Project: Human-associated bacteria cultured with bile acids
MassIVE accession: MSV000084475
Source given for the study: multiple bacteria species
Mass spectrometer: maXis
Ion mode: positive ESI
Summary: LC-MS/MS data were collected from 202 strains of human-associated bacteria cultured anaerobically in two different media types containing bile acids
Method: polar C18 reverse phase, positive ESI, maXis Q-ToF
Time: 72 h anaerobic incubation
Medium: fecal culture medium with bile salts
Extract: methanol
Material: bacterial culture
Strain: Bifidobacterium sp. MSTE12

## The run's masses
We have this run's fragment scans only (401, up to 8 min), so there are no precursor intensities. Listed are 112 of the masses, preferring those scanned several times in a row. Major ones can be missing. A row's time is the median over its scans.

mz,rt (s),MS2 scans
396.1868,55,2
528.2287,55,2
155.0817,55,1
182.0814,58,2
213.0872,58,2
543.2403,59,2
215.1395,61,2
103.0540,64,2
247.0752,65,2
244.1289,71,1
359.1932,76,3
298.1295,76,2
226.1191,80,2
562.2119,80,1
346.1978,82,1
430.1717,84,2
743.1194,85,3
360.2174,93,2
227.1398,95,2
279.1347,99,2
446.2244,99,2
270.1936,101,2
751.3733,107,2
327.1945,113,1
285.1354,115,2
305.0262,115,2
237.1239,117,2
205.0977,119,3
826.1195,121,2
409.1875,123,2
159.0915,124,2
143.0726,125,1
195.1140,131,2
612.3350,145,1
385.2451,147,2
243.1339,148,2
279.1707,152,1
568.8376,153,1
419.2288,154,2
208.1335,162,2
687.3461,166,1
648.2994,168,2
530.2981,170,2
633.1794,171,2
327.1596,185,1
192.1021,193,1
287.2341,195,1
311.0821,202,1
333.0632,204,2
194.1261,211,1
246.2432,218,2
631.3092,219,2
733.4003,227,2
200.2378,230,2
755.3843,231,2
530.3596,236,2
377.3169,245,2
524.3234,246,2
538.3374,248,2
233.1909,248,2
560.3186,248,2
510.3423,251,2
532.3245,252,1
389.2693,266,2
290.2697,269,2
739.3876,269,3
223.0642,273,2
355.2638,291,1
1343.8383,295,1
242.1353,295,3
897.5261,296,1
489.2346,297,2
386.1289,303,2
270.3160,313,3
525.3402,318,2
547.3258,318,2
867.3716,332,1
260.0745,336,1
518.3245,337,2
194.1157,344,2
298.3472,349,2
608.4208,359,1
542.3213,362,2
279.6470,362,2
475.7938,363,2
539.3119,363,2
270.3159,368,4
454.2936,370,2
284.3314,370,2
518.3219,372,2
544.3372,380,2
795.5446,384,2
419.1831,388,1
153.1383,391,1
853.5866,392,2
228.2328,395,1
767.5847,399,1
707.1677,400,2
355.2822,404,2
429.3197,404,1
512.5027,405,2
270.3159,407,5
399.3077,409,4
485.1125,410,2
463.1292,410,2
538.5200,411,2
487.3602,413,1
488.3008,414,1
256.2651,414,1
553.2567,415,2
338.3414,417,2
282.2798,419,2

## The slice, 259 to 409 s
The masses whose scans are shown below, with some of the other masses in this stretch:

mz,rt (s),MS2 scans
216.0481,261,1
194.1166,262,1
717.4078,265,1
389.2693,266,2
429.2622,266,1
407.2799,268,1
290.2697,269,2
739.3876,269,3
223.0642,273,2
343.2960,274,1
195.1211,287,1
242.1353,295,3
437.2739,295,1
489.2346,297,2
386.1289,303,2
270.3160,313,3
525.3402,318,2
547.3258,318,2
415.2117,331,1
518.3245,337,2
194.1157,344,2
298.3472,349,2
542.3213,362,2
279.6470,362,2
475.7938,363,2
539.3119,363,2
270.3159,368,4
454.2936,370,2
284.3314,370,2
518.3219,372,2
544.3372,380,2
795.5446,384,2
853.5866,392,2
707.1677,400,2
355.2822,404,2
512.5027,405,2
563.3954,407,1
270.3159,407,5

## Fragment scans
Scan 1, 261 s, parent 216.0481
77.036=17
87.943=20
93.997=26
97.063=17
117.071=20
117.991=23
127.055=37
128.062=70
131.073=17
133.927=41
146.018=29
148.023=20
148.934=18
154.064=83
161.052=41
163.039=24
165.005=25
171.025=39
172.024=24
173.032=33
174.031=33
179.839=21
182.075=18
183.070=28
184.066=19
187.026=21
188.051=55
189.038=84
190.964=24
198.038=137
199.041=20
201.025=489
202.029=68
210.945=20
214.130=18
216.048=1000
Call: C12H10NOS+; most likely C12H9NOS as [M+H]+. No structure assigned. This scan alone may not settle the call.
Peaks: 117.071 = C9H9+ loss of C3HNOS | 128.062 = C10H8+• | 154.064 = C11H8N+ loss of CH2OS | 189.038 = C11H9OS+ loss of HCN | 198.038 = C12H8NS+ loss of H2O | 201.025 = C11H7NOS+• | 216.048 = C12H10NOS+ precursor

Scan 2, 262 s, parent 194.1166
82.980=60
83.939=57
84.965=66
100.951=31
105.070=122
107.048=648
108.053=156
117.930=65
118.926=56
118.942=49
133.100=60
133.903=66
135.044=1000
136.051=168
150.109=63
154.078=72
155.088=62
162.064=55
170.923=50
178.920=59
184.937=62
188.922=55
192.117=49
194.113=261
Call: Ion formula probably C11H16NO2+. This scan alone may not settle the call.
Peaks: 105.070 = C8H9+ loss of C3H7NO2 | 135.044 = C8H7O2+ loss of C3H9N | 136.051 = C8H8O2+•

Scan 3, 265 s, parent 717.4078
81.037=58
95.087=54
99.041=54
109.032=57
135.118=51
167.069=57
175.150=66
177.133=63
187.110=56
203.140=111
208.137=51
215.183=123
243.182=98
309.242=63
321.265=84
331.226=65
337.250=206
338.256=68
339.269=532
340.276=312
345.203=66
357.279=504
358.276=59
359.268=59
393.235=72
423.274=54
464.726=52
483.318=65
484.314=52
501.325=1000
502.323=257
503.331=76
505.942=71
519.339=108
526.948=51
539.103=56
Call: Ion formula C36H61O14+; adduct and structure open.
Peaks: 309.242 = C19H33O3+ | 321.265 = C17H37O5+ | 331.226 = C21H31O3+ | 339.269 = C24H35O+ | 340.276 = C24H36O+• | 357.279 = C24H37O2+ | 423.274 = C24H39O6+ | 483.318 = C23H47O10+ | 501.325 = C23H49O11+

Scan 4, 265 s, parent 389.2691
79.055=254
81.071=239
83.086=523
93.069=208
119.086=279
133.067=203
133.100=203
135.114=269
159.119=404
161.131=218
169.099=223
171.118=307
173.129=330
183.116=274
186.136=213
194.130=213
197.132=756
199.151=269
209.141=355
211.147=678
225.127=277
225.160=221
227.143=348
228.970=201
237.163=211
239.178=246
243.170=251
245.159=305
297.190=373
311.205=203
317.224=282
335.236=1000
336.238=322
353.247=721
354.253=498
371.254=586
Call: Ion formula C24H37O4+; adduct and structure open.

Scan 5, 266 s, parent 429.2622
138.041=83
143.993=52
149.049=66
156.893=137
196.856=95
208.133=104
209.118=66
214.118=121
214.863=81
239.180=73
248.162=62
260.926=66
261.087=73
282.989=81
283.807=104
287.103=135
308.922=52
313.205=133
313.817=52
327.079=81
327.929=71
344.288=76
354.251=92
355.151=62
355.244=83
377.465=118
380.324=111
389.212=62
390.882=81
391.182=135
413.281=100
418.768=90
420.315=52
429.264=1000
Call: Ion formula C24H38NaO5+; adduct and structure open. This scan alone may not settle the call.

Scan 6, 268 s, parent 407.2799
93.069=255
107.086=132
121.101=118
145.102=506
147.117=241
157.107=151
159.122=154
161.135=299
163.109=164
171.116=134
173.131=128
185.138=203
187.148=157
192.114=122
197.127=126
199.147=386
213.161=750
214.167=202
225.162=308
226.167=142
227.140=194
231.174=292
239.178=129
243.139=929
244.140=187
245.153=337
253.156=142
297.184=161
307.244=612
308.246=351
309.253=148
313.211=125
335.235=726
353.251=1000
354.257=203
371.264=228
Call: Ion formula C24H39O5+; adduct and structure open. This scan alone may not settle the call.

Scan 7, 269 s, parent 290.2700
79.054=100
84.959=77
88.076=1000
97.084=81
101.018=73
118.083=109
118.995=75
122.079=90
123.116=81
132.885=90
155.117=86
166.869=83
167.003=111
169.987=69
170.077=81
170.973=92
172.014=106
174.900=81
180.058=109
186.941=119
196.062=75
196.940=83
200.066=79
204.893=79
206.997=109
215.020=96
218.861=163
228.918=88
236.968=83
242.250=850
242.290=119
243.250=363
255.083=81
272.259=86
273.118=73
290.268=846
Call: Ion formula probably C16H36NO3+. This scan alone may not settle the call.

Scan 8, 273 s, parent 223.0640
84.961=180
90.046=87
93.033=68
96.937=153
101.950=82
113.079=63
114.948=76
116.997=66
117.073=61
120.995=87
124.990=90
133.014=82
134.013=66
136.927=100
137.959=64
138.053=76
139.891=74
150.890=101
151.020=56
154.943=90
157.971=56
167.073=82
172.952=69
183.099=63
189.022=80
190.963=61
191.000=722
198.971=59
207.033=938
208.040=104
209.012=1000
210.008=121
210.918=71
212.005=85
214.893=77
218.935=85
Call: Ion formula probably C9H19S3+. This scan alone may not settle the call. Much of the strong signal is not assigned to this ion.

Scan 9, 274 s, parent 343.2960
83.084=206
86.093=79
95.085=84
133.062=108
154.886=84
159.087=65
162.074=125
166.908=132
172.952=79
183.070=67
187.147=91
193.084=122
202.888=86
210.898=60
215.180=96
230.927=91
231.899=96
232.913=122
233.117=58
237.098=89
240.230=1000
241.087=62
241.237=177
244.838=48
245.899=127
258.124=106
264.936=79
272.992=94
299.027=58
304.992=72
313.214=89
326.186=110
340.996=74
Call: Ion formula probably C19H39N2O3+.

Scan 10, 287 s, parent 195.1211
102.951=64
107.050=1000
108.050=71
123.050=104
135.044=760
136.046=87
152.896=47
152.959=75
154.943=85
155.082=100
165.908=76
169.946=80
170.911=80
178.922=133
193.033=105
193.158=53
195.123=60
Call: Ion formula C11H16NO2+; adduct and structure open. The selected precursor is its M+1 isotope peak.

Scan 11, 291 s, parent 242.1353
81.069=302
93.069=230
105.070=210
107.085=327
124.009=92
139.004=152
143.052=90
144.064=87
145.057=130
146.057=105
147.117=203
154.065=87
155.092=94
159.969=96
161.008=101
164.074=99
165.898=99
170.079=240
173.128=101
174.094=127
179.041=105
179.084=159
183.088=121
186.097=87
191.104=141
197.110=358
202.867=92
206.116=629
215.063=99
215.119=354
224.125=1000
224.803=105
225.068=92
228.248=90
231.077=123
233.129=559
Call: Precursor loses H2O to 224.125. By mass alone: 155.092 C6H11N4O+.

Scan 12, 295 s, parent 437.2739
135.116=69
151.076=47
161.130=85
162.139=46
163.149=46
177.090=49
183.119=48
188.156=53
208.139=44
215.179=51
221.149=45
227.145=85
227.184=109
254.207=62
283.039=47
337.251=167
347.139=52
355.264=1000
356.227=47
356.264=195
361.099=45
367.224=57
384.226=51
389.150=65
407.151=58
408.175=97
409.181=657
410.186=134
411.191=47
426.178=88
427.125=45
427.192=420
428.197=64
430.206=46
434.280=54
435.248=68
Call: Ion formula probably C25H41O4S+. This scan alone may not settle the call. Much of the strong signal is not assigned to this ion.

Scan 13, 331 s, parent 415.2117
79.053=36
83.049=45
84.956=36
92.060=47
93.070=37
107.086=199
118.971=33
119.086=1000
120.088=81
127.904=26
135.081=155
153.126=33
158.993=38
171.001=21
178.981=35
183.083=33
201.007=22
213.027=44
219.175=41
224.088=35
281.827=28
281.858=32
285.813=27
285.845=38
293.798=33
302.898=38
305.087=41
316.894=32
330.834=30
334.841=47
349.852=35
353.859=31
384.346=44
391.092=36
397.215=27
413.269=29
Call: Ion formula C24H31O6+; adduct and structure open.
Candidates for C24H30O6 [M+H]+, with the chance of each: 0.14 Dimethyldibenzylidene sorbitol, Cc1ccc(C2OC3COC(c4ccc(C)c(C)c4)OC3C(C(O)CO)O2)cc1C | 0.06 CCc1ccc(C2OC3COC(c4ccc(CC)cc4)OC3C(C(O)CO)O2)cc1 | 0.80 something else
Peaks: 83.049 = C5H7O+ | 107.086 = C8H11+ | 119.086 = C9H11+ | 135.081 = C9H11O+ | 219.175 = C15H23O+

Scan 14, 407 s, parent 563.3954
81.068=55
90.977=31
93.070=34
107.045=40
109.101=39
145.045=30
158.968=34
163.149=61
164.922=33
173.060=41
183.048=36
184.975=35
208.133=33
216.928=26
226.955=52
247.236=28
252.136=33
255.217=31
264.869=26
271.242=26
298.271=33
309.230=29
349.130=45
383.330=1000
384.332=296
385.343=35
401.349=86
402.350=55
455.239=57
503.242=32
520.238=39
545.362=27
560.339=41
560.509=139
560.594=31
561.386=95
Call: Ion formula C33H55O7+; adduct and structure open. Class: Steroids and steroid derivatives.
Peaks: 173.060 = C11H9O2+ | 383.330 = C27H43O+

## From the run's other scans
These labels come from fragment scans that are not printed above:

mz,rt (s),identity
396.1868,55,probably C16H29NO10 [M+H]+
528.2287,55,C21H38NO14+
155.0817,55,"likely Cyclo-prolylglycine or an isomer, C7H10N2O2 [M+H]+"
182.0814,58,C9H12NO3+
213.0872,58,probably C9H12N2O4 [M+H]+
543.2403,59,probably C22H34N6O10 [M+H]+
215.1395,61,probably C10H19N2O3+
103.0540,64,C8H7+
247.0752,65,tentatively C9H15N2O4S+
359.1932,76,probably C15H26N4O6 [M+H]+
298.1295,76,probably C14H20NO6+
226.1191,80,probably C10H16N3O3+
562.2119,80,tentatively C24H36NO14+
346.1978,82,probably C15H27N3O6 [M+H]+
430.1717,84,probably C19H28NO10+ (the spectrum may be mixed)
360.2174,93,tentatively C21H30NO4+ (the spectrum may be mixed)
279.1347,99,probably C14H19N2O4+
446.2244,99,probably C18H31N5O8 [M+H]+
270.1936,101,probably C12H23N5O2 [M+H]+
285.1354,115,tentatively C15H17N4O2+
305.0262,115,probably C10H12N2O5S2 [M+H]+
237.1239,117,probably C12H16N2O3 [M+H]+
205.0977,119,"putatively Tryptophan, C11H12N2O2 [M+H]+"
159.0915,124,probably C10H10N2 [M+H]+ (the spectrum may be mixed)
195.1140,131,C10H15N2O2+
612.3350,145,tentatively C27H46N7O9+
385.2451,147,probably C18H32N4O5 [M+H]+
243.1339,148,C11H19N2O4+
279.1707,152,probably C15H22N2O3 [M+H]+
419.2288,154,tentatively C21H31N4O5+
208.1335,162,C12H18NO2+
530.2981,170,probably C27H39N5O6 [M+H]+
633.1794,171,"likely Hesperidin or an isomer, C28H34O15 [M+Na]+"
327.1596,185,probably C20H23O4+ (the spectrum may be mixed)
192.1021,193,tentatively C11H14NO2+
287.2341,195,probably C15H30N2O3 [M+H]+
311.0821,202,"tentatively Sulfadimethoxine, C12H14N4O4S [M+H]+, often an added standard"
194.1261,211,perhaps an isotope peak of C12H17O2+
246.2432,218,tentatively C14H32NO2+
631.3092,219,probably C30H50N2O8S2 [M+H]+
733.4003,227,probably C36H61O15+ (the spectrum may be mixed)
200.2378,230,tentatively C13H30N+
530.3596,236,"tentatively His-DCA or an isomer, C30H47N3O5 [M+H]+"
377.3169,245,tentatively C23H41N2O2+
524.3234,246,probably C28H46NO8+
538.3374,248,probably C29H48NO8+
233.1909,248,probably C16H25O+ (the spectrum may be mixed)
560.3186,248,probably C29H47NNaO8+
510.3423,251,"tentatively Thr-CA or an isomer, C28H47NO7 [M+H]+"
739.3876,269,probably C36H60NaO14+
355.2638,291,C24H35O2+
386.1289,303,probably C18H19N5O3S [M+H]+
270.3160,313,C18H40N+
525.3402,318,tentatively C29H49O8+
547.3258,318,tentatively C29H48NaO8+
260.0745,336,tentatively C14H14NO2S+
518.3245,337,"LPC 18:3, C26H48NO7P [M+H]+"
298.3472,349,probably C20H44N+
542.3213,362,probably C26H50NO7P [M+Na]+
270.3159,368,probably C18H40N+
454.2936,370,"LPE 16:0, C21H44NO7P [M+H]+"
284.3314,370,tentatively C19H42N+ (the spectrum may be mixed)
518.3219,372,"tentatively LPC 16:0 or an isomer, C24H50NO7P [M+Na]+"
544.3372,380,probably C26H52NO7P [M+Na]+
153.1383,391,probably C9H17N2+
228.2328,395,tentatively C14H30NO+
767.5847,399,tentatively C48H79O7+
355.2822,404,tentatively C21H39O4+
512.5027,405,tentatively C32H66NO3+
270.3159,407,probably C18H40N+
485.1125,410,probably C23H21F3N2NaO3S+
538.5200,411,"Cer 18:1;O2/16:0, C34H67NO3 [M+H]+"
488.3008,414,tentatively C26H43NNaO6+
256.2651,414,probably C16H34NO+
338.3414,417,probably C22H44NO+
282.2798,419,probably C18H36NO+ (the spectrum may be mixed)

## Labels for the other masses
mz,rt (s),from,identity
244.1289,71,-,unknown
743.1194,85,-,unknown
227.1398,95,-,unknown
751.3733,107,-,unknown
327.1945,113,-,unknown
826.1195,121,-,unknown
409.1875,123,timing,probably [2M+H]+ of the molecule that gives 205.0977 (putatively Tryptophan)
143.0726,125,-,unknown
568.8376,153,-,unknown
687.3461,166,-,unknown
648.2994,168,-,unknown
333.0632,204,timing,"probably [M+Na]+ of the molecule that gives 311.0821 (tentatively Sulfadimethoxine), often an added standard"
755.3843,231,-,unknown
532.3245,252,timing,probably [M+Na]+ of the molecule that gives 510.3423 (tentatively Thr-CA or an isomer)
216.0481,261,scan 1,probably C12H9NOS [M+H]+
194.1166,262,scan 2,tentatively C11H16NO2+
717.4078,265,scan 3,C36H61O14+
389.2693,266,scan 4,probably C24H37O4+
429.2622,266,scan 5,probably C24H38NaO5+
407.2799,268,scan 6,probably C24H39O5+
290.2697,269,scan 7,tentatively C16H36NO3+
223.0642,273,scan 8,tentatively C9H19S3+ (the spectrum may be mixed)
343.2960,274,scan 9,tentatively C19H39N2O3+
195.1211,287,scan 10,perhaps an isotope peak of C11H16NO2+
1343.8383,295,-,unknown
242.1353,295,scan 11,unknown
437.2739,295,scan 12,tentatively C25H41O4S+ (the spectrum may be mixed)
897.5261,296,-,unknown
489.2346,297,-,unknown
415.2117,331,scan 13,C24H31O6+
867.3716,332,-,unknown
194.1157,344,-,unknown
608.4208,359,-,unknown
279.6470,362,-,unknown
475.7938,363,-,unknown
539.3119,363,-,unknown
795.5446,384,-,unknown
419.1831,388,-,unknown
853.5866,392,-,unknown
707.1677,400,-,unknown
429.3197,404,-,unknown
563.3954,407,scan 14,C33H55O7+
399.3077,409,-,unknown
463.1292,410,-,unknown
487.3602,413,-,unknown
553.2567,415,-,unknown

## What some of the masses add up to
- At 119 s, 2 masses probably come from one molecule, putatively Tryptophan (C11H12N2O2): 205.0977 [M+H]+ and 409.1875 [2M+H]+.
- At 202 s, 2 masses probably come from one molecule, tentatively Sulfadimethoxine (C12H14N4O4S), often an added standard: 311.0821 [M+H]+ and 333.0632 [M+Na]+.
- At 251 s, 2 masses probably come from one molecule, tentatively Thr-CA or an isomer (C28H47NO7): 510.3423 [M+H]+ and 532.3245 [M+Na]+.